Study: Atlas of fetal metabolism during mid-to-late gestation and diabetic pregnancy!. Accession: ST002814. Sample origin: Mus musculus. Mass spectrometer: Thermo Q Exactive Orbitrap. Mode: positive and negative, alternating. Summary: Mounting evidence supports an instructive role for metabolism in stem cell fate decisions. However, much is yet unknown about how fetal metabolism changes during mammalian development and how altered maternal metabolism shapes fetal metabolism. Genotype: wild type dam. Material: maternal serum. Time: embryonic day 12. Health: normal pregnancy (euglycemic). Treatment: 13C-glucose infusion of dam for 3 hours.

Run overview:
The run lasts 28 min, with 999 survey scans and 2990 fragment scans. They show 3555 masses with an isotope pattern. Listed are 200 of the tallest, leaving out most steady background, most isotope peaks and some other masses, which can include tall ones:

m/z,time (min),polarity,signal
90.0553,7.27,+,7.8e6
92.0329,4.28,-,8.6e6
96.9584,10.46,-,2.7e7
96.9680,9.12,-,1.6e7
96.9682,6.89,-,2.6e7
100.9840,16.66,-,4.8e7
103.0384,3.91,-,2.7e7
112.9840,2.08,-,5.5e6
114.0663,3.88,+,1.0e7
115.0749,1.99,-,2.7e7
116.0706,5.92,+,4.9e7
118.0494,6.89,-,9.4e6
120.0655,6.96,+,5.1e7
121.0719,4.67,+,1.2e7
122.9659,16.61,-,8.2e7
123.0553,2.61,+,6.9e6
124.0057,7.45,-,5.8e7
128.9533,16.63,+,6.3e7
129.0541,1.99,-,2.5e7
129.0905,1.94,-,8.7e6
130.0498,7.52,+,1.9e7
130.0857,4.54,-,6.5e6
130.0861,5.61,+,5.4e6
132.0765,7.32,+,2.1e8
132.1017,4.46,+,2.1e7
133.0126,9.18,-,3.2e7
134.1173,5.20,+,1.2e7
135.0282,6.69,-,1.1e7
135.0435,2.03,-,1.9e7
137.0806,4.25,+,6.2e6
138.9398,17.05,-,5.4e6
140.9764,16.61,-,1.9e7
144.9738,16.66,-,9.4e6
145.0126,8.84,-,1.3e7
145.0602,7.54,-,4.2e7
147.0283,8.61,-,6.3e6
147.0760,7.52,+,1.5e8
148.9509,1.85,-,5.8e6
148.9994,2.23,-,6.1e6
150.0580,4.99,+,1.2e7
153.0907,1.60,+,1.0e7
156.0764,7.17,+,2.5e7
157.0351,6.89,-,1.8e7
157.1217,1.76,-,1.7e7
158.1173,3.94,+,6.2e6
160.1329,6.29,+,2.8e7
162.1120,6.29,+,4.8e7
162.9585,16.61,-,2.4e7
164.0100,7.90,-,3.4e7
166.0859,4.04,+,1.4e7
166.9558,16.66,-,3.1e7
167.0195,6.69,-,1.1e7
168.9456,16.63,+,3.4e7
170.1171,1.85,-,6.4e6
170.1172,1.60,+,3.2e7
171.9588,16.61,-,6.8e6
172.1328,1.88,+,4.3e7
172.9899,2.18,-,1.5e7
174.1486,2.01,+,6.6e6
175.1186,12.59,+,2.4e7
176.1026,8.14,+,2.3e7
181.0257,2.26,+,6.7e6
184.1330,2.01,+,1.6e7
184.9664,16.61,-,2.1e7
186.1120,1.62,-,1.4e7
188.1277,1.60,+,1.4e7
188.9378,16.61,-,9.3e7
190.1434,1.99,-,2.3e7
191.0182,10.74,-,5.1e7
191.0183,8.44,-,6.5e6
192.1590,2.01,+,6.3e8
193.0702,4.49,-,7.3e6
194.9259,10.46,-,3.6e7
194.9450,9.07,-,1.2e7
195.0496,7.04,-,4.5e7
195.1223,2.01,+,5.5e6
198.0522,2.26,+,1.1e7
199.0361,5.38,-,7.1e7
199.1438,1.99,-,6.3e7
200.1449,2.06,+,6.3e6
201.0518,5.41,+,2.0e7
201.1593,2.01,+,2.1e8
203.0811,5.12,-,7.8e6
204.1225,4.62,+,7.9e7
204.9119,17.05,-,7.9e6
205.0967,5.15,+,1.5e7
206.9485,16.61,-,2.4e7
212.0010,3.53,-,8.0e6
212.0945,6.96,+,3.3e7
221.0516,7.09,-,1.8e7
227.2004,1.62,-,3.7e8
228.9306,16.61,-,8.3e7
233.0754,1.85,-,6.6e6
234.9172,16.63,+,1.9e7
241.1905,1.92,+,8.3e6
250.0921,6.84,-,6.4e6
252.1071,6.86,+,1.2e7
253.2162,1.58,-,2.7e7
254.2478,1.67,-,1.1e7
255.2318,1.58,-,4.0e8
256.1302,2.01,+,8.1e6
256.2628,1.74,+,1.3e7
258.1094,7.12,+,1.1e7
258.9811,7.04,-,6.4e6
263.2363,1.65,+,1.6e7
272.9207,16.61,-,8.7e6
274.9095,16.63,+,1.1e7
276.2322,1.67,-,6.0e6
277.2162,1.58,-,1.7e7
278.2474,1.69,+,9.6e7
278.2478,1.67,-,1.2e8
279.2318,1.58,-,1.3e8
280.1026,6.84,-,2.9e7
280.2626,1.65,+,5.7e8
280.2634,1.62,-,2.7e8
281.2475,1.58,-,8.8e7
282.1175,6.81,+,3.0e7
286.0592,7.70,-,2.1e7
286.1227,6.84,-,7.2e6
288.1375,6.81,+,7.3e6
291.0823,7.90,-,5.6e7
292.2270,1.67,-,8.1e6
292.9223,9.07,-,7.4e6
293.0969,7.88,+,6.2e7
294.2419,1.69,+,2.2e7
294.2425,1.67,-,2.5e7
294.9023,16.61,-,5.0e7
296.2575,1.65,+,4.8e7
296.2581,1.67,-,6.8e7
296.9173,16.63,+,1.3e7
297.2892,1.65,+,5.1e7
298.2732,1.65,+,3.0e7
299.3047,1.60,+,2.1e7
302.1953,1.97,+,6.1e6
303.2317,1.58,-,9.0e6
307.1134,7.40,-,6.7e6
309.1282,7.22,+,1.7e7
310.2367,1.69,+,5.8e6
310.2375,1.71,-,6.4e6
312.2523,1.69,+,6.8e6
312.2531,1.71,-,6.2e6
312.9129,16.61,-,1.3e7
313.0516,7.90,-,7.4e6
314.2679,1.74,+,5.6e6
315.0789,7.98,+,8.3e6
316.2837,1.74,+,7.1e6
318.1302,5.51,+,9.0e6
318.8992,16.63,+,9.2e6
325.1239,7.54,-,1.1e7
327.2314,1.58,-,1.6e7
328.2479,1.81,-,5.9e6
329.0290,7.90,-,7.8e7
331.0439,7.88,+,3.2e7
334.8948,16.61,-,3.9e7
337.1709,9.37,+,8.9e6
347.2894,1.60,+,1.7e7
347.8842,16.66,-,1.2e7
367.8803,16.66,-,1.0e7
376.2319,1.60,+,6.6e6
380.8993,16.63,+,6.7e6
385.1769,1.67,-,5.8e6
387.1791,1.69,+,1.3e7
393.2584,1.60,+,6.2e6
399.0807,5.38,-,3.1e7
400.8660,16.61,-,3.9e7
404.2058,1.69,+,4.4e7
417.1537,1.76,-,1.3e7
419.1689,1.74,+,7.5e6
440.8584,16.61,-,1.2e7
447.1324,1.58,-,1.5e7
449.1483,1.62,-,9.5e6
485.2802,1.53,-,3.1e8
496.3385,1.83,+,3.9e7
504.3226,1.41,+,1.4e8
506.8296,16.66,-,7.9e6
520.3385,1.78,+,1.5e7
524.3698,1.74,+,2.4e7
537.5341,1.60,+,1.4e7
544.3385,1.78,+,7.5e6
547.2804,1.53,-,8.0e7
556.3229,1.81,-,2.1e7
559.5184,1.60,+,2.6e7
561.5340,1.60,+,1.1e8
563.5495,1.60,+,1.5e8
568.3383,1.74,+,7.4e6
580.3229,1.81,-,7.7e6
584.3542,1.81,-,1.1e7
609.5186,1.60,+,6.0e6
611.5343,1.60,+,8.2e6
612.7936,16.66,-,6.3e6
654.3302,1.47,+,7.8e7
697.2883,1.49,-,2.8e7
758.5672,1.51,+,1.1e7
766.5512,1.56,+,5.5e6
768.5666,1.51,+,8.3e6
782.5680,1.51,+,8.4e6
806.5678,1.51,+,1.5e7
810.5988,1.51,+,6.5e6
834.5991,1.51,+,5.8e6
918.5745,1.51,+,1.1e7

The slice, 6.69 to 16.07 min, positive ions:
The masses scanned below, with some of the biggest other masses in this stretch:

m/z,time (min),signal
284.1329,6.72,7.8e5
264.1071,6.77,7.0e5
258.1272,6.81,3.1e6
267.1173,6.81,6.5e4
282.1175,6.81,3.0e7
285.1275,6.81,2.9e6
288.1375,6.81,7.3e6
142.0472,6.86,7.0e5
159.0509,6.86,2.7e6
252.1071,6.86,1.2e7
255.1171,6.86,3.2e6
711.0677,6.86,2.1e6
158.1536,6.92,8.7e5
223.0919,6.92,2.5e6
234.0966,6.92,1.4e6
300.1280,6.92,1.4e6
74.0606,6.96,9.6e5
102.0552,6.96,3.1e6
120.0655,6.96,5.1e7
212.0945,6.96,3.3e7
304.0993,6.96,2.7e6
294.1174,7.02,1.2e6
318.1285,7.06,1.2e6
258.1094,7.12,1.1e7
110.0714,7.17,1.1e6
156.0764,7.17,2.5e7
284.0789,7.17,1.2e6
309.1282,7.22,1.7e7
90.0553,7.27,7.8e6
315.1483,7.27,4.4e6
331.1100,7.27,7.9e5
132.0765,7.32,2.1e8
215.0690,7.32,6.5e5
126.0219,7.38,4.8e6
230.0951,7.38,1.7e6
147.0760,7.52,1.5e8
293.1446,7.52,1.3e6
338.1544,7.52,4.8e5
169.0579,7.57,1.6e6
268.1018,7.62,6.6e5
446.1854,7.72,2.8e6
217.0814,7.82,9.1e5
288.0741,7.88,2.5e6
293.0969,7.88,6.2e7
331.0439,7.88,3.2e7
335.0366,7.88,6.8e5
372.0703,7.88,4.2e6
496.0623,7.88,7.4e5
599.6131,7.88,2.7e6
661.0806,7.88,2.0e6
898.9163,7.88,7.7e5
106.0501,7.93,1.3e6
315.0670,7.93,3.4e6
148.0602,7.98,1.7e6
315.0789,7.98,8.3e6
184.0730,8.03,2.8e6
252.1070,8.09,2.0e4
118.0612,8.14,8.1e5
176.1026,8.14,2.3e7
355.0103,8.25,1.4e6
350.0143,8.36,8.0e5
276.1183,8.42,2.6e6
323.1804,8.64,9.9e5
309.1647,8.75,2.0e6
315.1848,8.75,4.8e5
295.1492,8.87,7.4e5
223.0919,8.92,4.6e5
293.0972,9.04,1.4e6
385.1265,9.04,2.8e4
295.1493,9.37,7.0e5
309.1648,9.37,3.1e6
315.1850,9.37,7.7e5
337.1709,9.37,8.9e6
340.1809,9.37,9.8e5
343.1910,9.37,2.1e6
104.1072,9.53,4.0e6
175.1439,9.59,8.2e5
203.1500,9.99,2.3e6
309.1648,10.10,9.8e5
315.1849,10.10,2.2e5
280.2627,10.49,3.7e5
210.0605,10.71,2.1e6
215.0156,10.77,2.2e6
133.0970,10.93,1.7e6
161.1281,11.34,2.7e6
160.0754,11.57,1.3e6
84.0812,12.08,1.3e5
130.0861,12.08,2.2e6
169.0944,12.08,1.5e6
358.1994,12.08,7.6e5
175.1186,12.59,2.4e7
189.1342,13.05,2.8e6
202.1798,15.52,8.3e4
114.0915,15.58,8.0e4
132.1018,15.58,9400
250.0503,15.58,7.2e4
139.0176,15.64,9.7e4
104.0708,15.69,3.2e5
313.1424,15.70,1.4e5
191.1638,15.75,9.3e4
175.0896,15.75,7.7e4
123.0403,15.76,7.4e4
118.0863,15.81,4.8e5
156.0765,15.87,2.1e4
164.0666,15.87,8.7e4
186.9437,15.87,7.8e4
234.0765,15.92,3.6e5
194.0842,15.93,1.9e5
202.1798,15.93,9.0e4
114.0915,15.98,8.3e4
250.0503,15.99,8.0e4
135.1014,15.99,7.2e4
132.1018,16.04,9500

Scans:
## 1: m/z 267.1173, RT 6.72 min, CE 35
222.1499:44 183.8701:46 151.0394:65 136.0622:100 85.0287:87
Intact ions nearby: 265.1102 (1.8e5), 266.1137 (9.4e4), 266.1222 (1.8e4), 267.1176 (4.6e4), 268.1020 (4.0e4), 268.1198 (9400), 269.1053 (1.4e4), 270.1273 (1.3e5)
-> Best ion formula, uncertain: C9H19N2O7+. Another ion of the same compound would help confirm this. (p = 0.56).
Peak formulas, by exact mass: m/z 85.0287 C4H5O2+; m/z 136.0622 C7H8N2O+•; m/z 151.0394 C8H7O3+

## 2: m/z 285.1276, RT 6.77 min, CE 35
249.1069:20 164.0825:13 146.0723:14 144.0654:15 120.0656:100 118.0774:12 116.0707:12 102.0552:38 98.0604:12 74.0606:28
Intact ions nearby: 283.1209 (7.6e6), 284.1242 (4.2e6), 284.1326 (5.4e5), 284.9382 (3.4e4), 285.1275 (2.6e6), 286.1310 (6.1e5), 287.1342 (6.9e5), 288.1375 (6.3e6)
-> Losses from the precursor: 2 H2O to 249.1069. By mass alone: 144.0654 C6H10NO3+, 120.0656 C4H10NO3+, 116.0707 C5H10NO2+, 102.0552 C4H8NO2+, 74.0606 C3H8NO+. Ranked ion formulas (unconfirmed): C9H21N2O8+ 0.23. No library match.

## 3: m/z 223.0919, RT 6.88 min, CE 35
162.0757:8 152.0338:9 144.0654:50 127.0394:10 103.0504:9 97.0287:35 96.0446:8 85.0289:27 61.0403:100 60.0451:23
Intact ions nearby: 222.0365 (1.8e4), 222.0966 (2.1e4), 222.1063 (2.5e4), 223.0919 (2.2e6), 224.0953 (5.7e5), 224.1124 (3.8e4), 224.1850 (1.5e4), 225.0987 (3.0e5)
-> Losses from the precursor: C6H10O5 to 61.0403. By mass alone: 144.0654 C6H10NO3+, 85.0289 C4H5O2+, 60.0451 C2H6NO+. No formula scored well. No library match.

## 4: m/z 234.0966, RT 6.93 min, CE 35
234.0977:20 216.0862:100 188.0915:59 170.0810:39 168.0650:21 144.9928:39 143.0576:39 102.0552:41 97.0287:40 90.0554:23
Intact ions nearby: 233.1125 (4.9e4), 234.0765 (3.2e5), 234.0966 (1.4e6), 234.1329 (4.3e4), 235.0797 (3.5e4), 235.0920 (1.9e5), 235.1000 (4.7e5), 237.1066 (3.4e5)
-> Losses from the precursor: H2O to 216.0862, CH2O2 to 188.0915, CH2O2 + H2O to 170.0810, C5H8O4 to 102.0552. By mass alone: 102.0552 C4H8NO2+, 90.0554 C3H8NO2+. No formula scored well. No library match.

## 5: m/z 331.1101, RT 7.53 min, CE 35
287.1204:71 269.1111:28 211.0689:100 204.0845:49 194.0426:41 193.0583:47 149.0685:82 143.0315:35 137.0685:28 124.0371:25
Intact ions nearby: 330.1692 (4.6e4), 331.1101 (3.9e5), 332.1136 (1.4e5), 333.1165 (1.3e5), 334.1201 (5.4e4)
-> Losses from the precursor: CO2 to 287.1204. No formula scored well. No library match.

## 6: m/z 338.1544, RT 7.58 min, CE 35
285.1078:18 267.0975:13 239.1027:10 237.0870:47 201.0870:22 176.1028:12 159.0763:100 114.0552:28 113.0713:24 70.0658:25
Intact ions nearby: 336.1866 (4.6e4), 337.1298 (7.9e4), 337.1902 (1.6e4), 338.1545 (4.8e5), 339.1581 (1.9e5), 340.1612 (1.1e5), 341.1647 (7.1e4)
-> Losses from the precursor: C6H10O5 to 176.1028. By mass alone: 159.0763 C6H11N2O3+, 114.0552 C5H8NO2+, 113.0713 C5H9N2O+, 70.0658 C4H8N+. Commonly read as 70.0658 (proline immonium), though other structures fit. No formula scored well. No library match.

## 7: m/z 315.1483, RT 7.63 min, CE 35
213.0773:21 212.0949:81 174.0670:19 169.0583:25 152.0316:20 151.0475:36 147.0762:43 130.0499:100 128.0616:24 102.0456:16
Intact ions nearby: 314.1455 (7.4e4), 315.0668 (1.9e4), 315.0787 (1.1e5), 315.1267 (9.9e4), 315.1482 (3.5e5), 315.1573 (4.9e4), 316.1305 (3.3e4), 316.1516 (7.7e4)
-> By mass alone: 147.0762 C5H11N2O3+, 130.0499 C5H8NO3+. No formula scored well. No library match.

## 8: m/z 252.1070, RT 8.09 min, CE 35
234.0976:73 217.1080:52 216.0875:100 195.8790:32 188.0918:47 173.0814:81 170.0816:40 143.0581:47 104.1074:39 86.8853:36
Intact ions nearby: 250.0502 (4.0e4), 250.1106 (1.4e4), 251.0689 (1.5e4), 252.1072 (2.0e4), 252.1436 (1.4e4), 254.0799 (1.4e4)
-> [M+H]+ of C9H17NO7; best candidate, uncertain: O=C(O)CCC(NCC(O)C(O)CO)C(=O)O. (p = 0.58).
Possible structures for C9H17NO7 [M+H]+ (probability): O=C(O)CCC(NCC(O)C(O)CO)C(=O)O: 0.58; CC(NC(C=O)C(O)C(O)C(O)CO)C(=O)O: 0.17; N-(1-deoxy-fructopyranos-1-yl)-alanine betaine, CC(NCC1(O)OCC(O)C(O)C1O)C(=O)O: 0.07; N-(1-Deoxy-1-fructosyl)alanine, CC(NCC1(O)OC(CO)C(O)C1O)C(=O)O: 0.03; none of these: 0.15
Peak formulas, by exact mass: m/z 104.1074 C5H14NO+; m/z 170.0816 C8H12NO3+; m/z 173.0814 C8H13O4+ (loss of CH5NO3); m/z 188.0918 C8H14NO4+ (loss of CH2O2 + H2O); m/z 216.0875 C9H14NO5+ (loss of 2 H2O); m/z 234.0976 C9H16NO6+ (loss of H2O)

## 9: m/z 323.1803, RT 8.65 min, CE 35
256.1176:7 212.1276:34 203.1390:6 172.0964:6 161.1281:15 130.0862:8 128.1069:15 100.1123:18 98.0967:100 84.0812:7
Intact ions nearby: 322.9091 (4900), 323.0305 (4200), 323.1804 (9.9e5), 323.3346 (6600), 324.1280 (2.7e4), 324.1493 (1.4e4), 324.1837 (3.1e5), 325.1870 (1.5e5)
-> Losses from the precursor: C6H10O5 to 161.1281. Ranked ion formulas (unconfirmed): C13H27N2O7+ 0.60. Top candidate: [M+H]+ of C13H26N2O7. Under C13H27N2O7+: assigned product ions: 256.1176 C12H18NO5+, 212.1276 C11H18NO3+, 203.1390 C9H19N2O3+, 172.0964 C8H14NO3+, 161.1281 C7H17N2O2+, 130.0862 C6H12NO2+, 128.1069 C7H14NO+, 100.1123 C6H14N+, 98.0967 C6H12N+, 84.0812 C5H10N+. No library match.

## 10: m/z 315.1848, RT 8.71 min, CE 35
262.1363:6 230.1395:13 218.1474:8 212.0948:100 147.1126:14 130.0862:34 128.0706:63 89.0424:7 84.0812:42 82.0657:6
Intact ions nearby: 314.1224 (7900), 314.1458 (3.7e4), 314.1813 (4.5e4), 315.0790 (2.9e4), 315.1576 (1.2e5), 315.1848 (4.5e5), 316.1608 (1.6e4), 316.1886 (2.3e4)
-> By mass alone: 147.1126 C6H15N2O2+, 84.0812 C5H10N+, 82.0657 C5H8N+. Commonly read as 84.0812 (lysine or pipecolate immonium), though other structures fit. No formula scored well. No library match.

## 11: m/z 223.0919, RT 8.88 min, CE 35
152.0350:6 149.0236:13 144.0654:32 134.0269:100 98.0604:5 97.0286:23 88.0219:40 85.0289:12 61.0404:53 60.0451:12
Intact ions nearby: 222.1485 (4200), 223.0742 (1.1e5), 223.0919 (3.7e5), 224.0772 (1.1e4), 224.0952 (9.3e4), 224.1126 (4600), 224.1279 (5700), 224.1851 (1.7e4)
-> Losses from the precursor: C6H10O5 to 61.0404. By mass alone: 144.0654 C6H10NO3+, 85.0289 C4H5O2+, 60.0451 C2H6NO+. No formula scored well. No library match.

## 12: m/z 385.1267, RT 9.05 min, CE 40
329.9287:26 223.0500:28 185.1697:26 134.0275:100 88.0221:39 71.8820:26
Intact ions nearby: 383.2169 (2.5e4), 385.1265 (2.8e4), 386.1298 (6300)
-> [M+H]+ of C14H20N6O5S; best candidate, uncertain: S-adenosylhomocysteine, Nc1ncnc2c1ncn2C1OC(CSCCC(N)C(=O)O)C(O)C1O. (p = 0.62). Class: 5'-deoxyribonucleosides.
Possible structures for C14H20N6O5S [M+H]+ (probability): S-adenosylhomocysteine, Nc1ncnc2c1ncn2C1OC(CSCCC(N)C(=O)O)C(O)C1O: 0.62; none of these: 0.38
Peak formulas, by exact mass: m/z 88.0221 C3H6NS+; m/z 134.0275 C4H8NO2S+

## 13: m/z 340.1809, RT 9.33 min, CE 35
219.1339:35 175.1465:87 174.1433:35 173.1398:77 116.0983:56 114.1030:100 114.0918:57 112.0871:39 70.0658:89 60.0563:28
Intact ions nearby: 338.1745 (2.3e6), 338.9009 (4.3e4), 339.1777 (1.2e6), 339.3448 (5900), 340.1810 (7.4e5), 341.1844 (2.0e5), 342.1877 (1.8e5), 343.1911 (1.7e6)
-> By mass alone: 70.0658 C4H8N+. Commonly read as 70.0658 (proline immonium), though other structures fit. No formula scored well. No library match.

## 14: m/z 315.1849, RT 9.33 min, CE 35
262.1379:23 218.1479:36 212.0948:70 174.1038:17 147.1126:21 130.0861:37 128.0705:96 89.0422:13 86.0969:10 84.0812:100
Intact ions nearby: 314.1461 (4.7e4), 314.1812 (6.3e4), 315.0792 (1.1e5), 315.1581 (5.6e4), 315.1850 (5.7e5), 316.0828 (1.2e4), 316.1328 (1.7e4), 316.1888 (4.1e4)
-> By mass alone: 147.1126 C6H15N2O2+, 86.0969 C5H12N+, 84.0812 C5H10N+. Commonly read as 84.0812 (lysine or pipecolate immonium), though other structures fit. No formula scored well. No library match.

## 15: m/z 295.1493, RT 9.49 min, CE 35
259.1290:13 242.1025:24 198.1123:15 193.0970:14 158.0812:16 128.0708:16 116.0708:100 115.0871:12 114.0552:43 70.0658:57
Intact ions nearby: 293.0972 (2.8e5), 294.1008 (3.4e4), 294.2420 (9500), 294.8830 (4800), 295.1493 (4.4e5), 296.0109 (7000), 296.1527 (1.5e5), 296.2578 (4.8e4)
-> Losses from the precursor: 2 H2O to 259.1290, C6H12O6 to 115.0871. By mass alone: 116.0708 C5H10NO2+, 115.0871 C5H11N2O+, 114.0552 C5H8NO2+, 70.0658 C4H8N+. Commonly read as 70.0658 (proline immonium), though other structures fit. No formula scored well. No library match. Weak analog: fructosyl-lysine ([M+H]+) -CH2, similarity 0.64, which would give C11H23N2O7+.

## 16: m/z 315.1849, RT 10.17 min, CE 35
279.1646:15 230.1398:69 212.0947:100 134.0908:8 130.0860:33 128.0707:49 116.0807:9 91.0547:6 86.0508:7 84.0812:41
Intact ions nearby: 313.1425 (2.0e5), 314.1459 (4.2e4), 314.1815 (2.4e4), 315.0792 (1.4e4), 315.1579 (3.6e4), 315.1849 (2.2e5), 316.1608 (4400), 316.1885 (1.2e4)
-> Losses from the precursor: 2 H2O to 279.1646. By mass alone: 91.0547 C7H7+, 84.0812 C5H10N+. Commonly read as 84.0812 (lysine or pipecolate immonium), though other structures fit. No formula scored well. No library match.

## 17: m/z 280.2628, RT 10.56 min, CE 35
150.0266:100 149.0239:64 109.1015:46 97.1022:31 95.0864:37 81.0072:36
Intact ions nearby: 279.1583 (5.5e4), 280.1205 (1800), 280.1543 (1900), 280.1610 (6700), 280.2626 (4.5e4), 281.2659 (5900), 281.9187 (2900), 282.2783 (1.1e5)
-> Best ion formula, uncertain: C18H34NO+. Much of the strong signal is not assigned to this ion.

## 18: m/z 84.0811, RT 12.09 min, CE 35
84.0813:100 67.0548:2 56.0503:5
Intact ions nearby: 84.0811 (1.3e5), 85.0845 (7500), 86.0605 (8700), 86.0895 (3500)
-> Best ion formula, uncertain: C5H10N+. (p = 0.78).
Possible structures for C5H9N [M+H]+ (probability): 1,2,3,6-Tetrahydropyridine, C1=CCNCC1: 0.05; 2-methyl-3-methylideneazetidine, C=C1CNC1C: 0.05; 2-Methylbutyronitrile, CCC(C)C#N: 0.04; none of these: 0.86
Peak formulas, by exact mass: m/z 56.0503 C3H6N+ (loss of C2H4); m/z 67.0548 C5H7+ (loss of NH3); m/z 84.0813 C5H10N+ precursor

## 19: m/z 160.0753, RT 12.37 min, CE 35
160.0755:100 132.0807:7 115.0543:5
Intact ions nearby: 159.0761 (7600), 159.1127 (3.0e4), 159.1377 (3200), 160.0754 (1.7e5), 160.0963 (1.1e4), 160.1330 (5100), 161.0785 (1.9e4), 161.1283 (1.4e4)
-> The ion is C10H10NO+. This scan alone may not settle the call. (p = 0.95).
Possible structures (probability): Echinopsine, Cn1ccc(=O)c2ccccc21 as [M+H]+: 0.06; 5-Hydroxytryptophol, OCCc1c[nH]c2ccc(O)cc12 as [M+H-H2O]+: 0.05; none of these: 0.89
Peak formulas, by exact mass: m/z 115.0543 C9H7+ (loss of CH3NO); m/z 132.0807 C9H10N+ (loss of CO); m/z 160.0755 C10H10NO+ precursor

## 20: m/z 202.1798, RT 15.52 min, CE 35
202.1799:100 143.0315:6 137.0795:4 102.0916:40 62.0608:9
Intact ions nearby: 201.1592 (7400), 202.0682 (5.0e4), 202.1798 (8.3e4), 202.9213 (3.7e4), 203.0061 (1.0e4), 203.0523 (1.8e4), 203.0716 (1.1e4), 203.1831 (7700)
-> Likely 4-Hydroxy-1-(2-hydroxyethyl)-2,2,6,6-tetramethylpiperidine, CC1(C)CC(O)CC(C)(C)N1CCO (C11H23NO2, [M+H]+). (p = 0.77) The spectrum may be mixed.
Possible structures for C11H23NO2 [M+H]+ (probability): 4-Hydroxy-1-(2-hydroxyethyl)-2,2,6,6-tetramethylpiperidine, CC1(C)CC(O)CC(C)(C)N1CCO: 0.77; none of these: 0.23
Peak formulas, by exact mass: m/z 62.0608 C2H8NO+; m/z 102.0916 C5H12NO+; m/z 202.1799 C11H24NO2+ precursor

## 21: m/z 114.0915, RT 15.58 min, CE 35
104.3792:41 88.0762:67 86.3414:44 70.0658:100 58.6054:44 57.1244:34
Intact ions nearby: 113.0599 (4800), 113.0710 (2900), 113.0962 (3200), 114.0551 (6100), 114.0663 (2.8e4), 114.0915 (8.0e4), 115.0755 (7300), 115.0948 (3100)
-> C6H12NO+; most likely C6H11NO as [M+H]+. No structure assigned. (p = 0.86).
Possible structures for C6H13NO2 [M+H-H2O]+ (probability): 4-(2-Hydroxyethyl)morpholine, OCCN1CCOCC1: 0.16; none of these: 0.84
Peak formulas, by exact mass: m/z 70.0658 C4H8N+ (loss of C2H4O); m/z 88.0762 C4H10NO+ (loss of C2H2)

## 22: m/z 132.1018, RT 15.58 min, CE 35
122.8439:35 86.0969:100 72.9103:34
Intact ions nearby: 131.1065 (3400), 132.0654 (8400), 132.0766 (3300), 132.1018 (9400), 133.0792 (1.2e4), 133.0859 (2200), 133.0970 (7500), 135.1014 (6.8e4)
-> C6H14NO2+; most likely C6H13NO2 as [M+H]+. No structure assigned. (p = 0.83) The spectrum may be mixed.
Possible structures for C6H13NO2 [M+H]+ (probability): Isoleucine, CCC(C)C(N)C(=O)O: 0.27; Leucine, CC(C)CC(N)C(=O)O: 0.06; none of these: 0.67
Peak formulas, by exact mass: m/z 86.0969 C5H12N+ (loss of CH2O2)

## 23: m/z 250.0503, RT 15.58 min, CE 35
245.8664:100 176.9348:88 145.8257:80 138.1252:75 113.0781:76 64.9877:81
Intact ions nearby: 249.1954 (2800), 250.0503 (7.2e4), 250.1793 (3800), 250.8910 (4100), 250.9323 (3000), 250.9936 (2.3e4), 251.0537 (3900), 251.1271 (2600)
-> The ion is C7H17KNO4S+. Another ion of the same compound would help confirm this. Much of the strong signal is not assigned to this ion.

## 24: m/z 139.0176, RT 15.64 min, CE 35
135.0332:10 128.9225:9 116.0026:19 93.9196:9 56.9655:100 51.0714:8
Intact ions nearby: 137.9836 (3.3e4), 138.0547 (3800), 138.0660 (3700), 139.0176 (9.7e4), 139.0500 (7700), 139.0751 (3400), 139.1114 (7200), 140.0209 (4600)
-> Likely inorganic or metal-containing ion. (p = 0.65)

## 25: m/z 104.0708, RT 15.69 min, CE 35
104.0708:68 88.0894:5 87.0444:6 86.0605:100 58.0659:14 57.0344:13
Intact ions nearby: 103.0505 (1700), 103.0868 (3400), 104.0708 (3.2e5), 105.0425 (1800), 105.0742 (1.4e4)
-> [M+H]+ of C4H9NO2; best candidate, uncertain: 3-aminoisobutanoic acid, CC(CN)C(=O)O. (p = 0.62).
Possible structures for C4H9NO2 [M+H]+ (probability): 3-aminoisobutanoic acid, CC(CN)C(=O)O: 0.62; none of these: 0.38
Peak formulas, by exact mass: m/z 57.0344 C3H5O+ (loss of CH5NO); m/z 58.0659 C3H8N+ (loss of CH2O2); m/z 86.0605 C4H8NO+ (loss of H2O); m/z 87.0444 C4H7O2+ (loss of NH3); m/z 104.0708 C4H10NO2+ precursor

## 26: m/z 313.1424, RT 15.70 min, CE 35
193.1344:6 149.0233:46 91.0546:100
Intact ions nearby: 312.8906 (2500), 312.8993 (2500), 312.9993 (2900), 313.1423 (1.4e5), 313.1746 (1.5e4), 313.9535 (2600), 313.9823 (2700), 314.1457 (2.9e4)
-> [M+H]+ of C19H20O4; probably Benzyl butyl phthalate, CCCCOC(=O)c1ccccc1C(=O)OCc1ccccc1 or a near isomer. (p = 0.86). Class: Benzene and substituted derivatives.
Peak formulas, by exact mass: m/z 91.0546 C7H7+; m/z 149.0233 C8H5O3+

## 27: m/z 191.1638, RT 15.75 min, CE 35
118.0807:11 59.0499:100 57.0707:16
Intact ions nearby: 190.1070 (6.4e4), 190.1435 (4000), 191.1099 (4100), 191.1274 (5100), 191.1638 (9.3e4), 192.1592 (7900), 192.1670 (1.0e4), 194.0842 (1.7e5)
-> The ion is C10H23O3+. (p = 0.96).
Possible structures for C10H22O3 [M+H]+ (probability): 1-(1-butoxypropan-2-yloxy)propan-2-ol, CCCCOCC(C)OCC(C)O: 0.11; 3-(1-butoxypropan-2-yloxy)propan-1-ol, CCCCOCC(C)OCCCO: 0.03; none of these: 0.86
Peak formulas, by exact mass: m/z 57.0707 C4H9+; m/z 59.0499 C3H7O+

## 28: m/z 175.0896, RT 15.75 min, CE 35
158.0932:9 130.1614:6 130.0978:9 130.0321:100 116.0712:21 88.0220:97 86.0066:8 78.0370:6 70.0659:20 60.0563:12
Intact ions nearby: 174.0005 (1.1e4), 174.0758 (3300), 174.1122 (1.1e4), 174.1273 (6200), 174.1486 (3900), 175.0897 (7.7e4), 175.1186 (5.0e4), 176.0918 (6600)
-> [M+H]+ of C7H14N2OS; best candidate, uncertain: N,N-dimethylmorpholine-4-carbothioamide, CN(C)C(=S)N1CCOCC1. (p = 0.56).
Possible structures for C7H14N2OS [M+H]+ (probability): N,N-dimethylmorpholine-4-carbothioamide, CN(C)C(=S)N1CCOCC1: 0.56; none of these: 0.44
Peak formulas, by exact mass: m/z 70.0659 C4H8N+; m/z 78.0370 C2H8NS+ (loss of C5H7NO); m/z 86.0066 C3H4NS+ (loss of C4H11NO); m/z 88.0220 C3H6NS+ (loss of C4H9NO); m/z 130.0321 C5H8NOS+ (loss of C2H7N)

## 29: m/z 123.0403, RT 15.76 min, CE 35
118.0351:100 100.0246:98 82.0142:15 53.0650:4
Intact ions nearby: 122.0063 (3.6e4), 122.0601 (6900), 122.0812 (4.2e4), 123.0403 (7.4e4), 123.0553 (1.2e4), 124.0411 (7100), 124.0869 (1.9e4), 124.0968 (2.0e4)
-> Probably not a sample metabolite as such: magnesium adduct ion, MgC4H7N2O+. (p = 0.90)

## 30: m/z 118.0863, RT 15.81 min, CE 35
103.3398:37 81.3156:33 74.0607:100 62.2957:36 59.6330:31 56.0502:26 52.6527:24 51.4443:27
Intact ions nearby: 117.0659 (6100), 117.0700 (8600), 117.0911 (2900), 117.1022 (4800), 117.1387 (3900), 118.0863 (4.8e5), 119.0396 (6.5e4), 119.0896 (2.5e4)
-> The ion is C5H12NO2+. Much of the strong signal is not assigned to this ion.

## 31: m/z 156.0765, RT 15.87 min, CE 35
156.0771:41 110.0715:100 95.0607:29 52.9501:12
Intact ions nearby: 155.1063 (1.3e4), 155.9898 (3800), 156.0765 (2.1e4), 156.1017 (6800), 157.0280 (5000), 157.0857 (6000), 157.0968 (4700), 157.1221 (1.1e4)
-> C6H10N3O2+; most likely C6H9N3O2 as [M+H]+. No structure assigned. (p = 0.77) The spectrum may be mixed.
Possible structures for C6H9N3O2 [M+H]+ (probability): histidine, NC(Cc1c[nH]cn1)C(=O)O: 0.32; 3-Imidazolyl-alanine, NC(Cc1ncc[nH]1)C(=O)O: 0.07; Cc1ncc(N)n1CC(=O)O (in silico): 0.05; none of these: 0.56
Peak formulas, by exact mass: m/z 95.0607 C5H7N2+ (loss of CH3NO2); m/z 110.0715 C5H8N3+ (loss of CH2O2); m/z 156.0771 C6H10N3O2+ precursor

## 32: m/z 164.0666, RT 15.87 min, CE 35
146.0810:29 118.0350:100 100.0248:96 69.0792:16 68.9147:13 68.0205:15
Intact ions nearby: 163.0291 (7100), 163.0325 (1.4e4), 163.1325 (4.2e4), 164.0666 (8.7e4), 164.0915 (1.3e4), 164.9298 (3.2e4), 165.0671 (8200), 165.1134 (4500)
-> Probably not a sample metabolite as such: magnesium adduct ion, MgC6H10N3O+. (p = 0.65)

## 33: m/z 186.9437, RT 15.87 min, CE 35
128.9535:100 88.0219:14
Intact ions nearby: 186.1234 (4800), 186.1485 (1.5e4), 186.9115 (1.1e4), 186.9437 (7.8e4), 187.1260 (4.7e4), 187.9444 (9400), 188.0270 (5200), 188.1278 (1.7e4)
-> Likely inorganic or metal-containing ion. (p = 0.80)

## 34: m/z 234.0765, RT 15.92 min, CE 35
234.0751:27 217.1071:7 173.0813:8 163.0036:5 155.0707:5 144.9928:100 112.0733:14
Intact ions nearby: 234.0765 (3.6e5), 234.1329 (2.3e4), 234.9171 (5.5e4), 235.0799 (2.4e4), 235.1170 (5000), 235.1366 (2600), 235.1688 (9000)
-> [M+Na]+ of C7H17NO4S; best candidate, uncertain: C[N+](C)(CCO)CCCS(=O)(=O)[O-]. (p = 0.59).
Possible structures for C7H17NO4S [M+Na]+ (probability): C[N+](C)(CCO)CCCS(=O)(=O)[O-]: 0.59; none of these: 0.41
Peak formulas, by exact mass: m/z 112.0733 C4H11NNaO+; m/z 144.9928 C3H6NaO3S+ (loss of C4H11NO); m/z 163.0036 C3H8NaO4S+ (loss of C4H9N); m/z 234.0751 C7H17NNaO4S+ precursor

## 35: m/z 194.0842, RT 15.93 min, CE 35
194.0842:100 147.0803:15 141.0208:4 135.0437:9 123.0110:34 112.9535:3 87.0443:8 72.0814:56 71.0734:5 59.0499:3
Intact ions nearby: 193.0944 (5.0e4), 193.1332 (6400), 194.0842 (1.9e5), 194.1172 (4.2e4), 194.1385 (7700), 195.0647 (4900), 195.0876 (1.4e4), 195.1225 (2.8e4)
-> Best ion formula, uncertain: C7H16NO3S+. (p = 0.77).
Peak formulas, by exact mass: m/z 59.0499 C3H7O+; m/z 72.0814 C4H10N+; m/z 87.0443 C4H7O2+; m/z 123.0110 C3H7O3S+ (loss of C4H9N); m/z 194.0842 C7H16NO3S+ precursor

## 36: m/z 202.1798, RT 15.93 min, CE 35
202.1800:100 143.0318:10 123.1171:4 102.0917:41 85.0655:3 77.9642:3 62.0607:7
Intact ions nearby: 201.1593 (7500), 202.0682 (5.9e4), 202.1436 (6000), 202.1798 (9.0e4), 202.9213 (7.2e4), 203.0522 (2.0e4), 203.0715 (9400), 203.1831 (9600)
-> Likely 4-Hydroxy-1-(2-hydroxyethyl)-2,2,6,6-tetramethylpiperidine, CC1(C)CC(O)CC(C)(C)N1CCO (C11H23NO2, [M+H]+). (p = 0.77) Class: Piperidines. The spectrum may be mixed.
Possible structures for C11H23NO2 [M+H]+ (probability): 4-Hydroxy-1-(2-hydroxyethyl)-2,2,6,6-tetramethylpiperidine, CC1(C)CC(O)CC(C)(C)N1CCO: 0.77; 1-(2-hydroxyethyl)-2,2,5,6-tetramethylpiperidin-4-ol, CC1C(O)CC(C)(C)N(CCO)C1C: 0.04; 1-(2-hydroxyethyl)-2,2,5,5-tetramethylpiperidin-4-ol, CC1(C)CN(CCO)C(C)(C)CC1O: 0.04; none of these: 0.15
Peak formulas, by exact mass: m/z 62.0607 C2H8NO+; m/z 85.0655 C5H9O+; m/z 102.0917 C5H12NO+; m/z 123.1171 C9H15+; m/z 202.1800 C11H24NO2+ precursor

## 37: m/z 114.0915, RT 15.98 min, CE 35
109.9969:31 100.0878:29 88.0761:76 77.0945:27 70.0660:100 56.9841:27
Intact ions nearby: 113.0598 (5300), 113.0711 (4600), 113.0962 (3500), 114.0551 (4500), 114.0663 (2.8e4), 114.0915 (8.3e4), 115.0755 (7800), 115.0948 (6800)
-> C6H12NO+; most likely C6H11NO as [M+H]+. No structure assigned. (p = 0.70).
Possible structures for C6H11NO [M+H]+ (probability): 2,4,5-trimethyl-2,5-dihydro-1,3-oxazole, CC1=NC(C)OC1C: 0.15; none of these: 0.85
Peak formulas, by exact mass: m/z 70.0660 C4H8N+ (loss of C2H4O); m/z 88.0761 C4H10NO+ (loss of C2H2)

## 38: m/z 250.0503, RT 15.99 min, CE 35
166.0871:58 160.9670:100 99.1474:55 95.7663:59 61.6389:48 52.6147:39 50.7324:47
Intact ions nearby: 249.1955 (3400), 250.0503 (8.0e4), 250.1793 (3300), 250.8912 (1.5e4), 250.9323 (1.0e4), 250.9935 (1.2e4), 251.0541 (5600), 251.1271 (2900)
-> The ion is C7H17KNO4S+. Another ion of the same compound would help confirm this. Much of the strong signal is not assigned to this ion.

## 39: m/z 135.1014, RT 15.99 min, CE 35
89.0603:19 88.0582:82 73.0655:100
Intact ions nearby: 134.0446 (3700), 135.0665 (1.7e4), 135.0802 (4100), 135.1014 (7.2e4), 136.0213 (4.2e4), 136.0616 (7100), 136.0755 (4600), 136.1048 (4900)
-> C6H15O3+; most likely C6H14O3 as [M+H]+. No structure assigned.

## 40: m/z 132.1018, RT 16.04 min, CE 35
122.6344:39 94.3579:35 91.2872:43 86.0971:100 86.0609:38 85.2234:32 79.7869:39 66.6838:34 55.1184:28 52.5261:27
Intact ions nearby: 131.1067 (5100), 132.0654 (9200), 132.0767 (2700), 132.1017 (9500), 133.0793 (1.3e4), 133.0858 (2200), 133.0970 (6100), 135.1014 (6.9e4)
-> The ion is C6H14NO2+. This scan alone may not settle the call. Much of the strong signal is not assigned to this ion. The spectrum may be mixed.

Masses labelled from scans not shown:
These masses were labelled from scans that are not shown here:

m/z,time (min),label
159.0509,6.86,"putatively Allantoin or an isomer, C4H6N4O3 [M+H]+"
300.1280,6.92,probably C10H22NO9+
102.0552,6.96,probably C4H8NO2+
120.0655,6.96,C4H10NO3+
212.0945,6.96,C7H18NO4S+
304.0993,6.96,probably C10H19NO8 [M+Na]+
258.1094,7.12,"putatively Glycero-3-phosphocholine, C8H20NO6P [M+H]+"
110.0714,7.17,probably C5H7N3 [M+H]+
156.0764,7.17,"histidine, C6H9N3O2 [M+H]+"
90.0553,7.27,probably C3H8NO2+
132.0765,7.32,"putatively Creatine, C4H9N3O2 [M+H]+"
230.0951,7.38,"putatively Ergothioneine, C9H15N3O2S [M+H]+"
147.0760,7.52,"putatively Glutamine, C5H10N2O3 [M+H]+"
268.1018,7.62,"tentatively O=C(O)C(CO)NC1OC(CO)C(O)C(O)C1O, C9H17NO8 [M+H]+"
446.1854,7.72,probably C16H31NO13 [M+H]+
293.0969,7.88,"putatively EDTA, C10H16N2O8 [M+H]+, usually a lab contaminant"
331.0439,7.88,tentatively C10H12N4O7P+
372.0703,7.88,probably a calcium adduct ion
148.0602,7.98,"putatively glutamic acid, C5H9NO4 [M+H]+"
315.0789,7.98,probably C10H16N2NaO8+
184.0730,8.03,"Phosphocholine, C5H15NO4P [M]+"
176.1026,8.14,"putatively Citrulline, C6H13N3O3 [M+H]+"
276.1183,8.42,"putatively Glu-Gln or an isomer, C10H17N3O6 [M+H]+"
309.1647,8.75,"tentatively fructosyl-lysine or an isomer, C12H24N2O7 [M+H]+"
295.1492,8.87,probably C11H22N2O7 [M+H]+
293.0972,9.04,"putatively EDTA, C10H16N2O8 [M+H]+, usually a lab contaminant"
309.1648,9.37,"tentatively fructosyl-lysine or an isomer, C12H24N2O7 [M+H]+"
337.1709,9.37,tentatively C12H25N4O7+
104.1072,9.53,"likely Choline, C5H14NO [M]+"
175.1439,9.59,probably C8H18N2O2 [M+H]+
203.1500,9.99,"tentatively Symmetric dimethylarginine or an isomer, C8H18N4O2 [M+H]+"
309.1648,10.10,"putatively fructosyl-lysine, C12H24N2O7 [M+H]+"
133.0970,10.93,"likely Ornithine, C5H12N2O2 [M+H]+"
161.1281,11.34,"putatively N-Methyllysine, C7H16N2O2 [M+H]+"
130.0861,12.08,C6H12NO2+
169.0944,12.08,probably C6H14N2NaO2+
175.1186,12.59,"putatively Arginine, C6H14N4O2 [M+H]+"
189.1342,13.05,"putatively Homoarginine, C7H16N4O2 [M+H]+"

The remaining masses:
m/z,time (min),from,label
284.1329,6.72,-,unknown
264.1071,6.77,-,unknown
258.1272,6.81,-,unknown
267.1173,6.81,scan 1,tentatively C9H19N2O7+
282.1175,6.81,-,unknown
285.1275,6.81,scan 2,unknown
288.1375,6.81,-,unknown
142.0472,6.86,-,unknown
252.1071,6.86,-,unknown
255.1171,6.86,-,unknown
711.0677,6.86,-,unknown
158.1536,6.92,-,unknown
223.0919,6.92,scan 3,unknown
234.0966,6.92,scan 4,unknown
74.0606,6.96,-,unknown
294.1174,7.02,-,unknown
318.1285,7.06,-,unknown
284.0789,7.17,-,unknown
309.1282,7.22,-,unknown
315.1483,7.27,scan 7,unknown
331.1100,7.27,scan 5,unknown
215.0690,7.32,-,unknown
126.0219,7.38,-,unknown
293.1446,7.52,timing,probably [2M+H]+ of the molecule that gives 147.0760 (putatively Glutamine)
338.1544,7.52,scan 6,unknown
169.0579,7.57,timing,probably [M+Na]+ of the molecule that gives 147.0760 (putatively Glutamine)
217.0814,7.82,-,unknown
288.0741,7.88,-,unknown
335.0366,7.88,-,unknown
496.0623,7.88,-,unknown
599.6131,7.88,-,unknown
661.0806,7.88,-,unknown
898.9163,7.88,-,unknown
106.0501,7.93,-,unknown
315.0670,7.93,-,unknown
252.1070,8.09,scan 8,"tentatively O=C(O)CCC(NCC(O)C(O)CO)C(=O)O, C9H17NO7 [M+H]+"
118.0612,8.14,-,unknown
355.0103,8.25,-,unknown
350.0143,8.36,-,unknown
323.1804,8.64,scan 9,unknown
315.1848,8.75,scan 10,unknown
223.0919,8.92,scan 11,unknown
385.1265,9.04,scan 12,"tentatively S-adenosylhomocysteine, C14H20N6O5S [M+H]+"
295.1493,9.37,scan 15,unknown
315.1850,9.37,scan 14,unknown
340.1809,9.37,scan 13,unknown
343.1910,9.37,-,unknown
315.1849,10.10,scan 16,unknown
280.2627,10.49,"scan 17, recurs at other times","tentatively C18H34NO+ (the spectrum may be mixed) (perhaps background, or a peak's tail)"
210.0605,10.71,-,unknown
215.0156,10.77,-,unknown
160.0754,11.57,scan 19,probably C10H10NO+
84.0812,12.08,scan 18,tentatively C5H10N+
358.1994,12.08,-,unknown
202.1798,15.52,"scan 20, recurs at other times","likely 4-Hydroxy-1-(2-hydroxyethyl)-2,2,6,6-tetramethylpiperidine, C11H23NO2 [M+H]+ (the spectrum may be mixed), usually a lab contaminant (perhaps background, or a peak's tail)"
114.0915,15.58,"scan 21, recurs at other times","probably C6H11NO [M+H]+ (perhaps background, or a peak's tail)"
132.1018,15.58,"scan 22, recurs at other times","probably C6H13NO2 [M+H]+ (the spectrum may be mixed) (perhaps background, or a peak's tail)"
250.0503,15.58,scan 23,probably C7H17KNO4S+ (the spectrum may be mixed)
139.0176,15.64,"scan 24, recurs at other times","probably an inorganic or metal-containing ion (perhaps background, or a peak's tail)"
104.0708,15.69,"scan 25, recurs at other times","tentatively 3-aminoisobutanoic acid, C4H9NO2 [M+H]+ (perhaps background, or a peak's tail)"
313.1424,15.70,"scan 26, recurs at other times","likely Benzyl butyl phthalate or an isomer, C19H20O4 [M+H]+, usually a lab contaminant (perhaps background, or a peak's tail)"
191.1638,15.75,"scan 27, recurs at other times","C10H23O3+ (perhaps background, or a peak's tail)"
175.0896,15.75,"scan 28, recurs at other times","tentatively N,N-dimethylmorpholine-4-carbothioamide, C7H14N2OS [M+H]+ (perhaps background, or a peak's tail)"
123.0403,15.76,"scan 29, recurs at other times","probably a magnesium adduct ion (perhaps background, or a peak's tail)"
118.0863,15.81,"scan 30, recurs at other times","probably C5H12NO2+ (the spectrum may be mixed) (perhaps background, or a peak's tail)"
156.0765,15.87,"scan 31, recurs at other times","probably C6H9N3O2 [M+H]+ (the spectrum may be mixed) (perhaps background, or a peak's tail)"
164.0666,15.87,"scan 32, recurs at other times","probably a magnesium adduct ion (perhaps background, or a peak's tail)"
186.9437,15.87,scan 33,probably an inorganic or metal-containing ion
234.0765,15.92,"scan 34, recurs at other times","tentatively C[N+](C)(CCO)CCCS(=O)(=O)[O-], C7H17NO4S [M+Na]+, usually a lab contaminant (perhaps background, or a peak's tail)"
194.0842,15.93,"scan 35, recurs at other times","tentatively C7H16NO3S+ (perhaps background, or a peak's tail)"
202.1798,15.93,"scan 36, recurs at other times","likely 4-Hydroxy-1-(2-hydroxyethyl)-2,2,6,6-tetramethylpiperidine, C11H23NO2 [M+H]+ (the spectrum may be mixed), usually a lab contaminant (perhaps background, or a peak's tail)"
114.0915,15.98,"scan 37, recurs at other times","probably C6H11NO [M+H]+ (perhaps background, or a peak's tail)"
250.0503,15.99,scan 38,probably C7H17KNO4S+ (the spectrum may be mixed)
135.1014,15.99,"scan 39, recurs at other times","probably C6H14O3 [M+H]+ (perhaps background, or a peak's tail)"
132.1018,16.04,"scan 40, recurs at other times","probably C6H14NO2+ (the spectrum may be mixed) (perhaps background, or a peak's tail)"

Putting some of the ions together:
- At 7.52 min, 3 masses probably come from one molecule, putatively Glutamine (C5H10N2O3): 147.0760 [M+H]+, 169.0579 [M+Na]+ and 293.1446 [2M+H]+.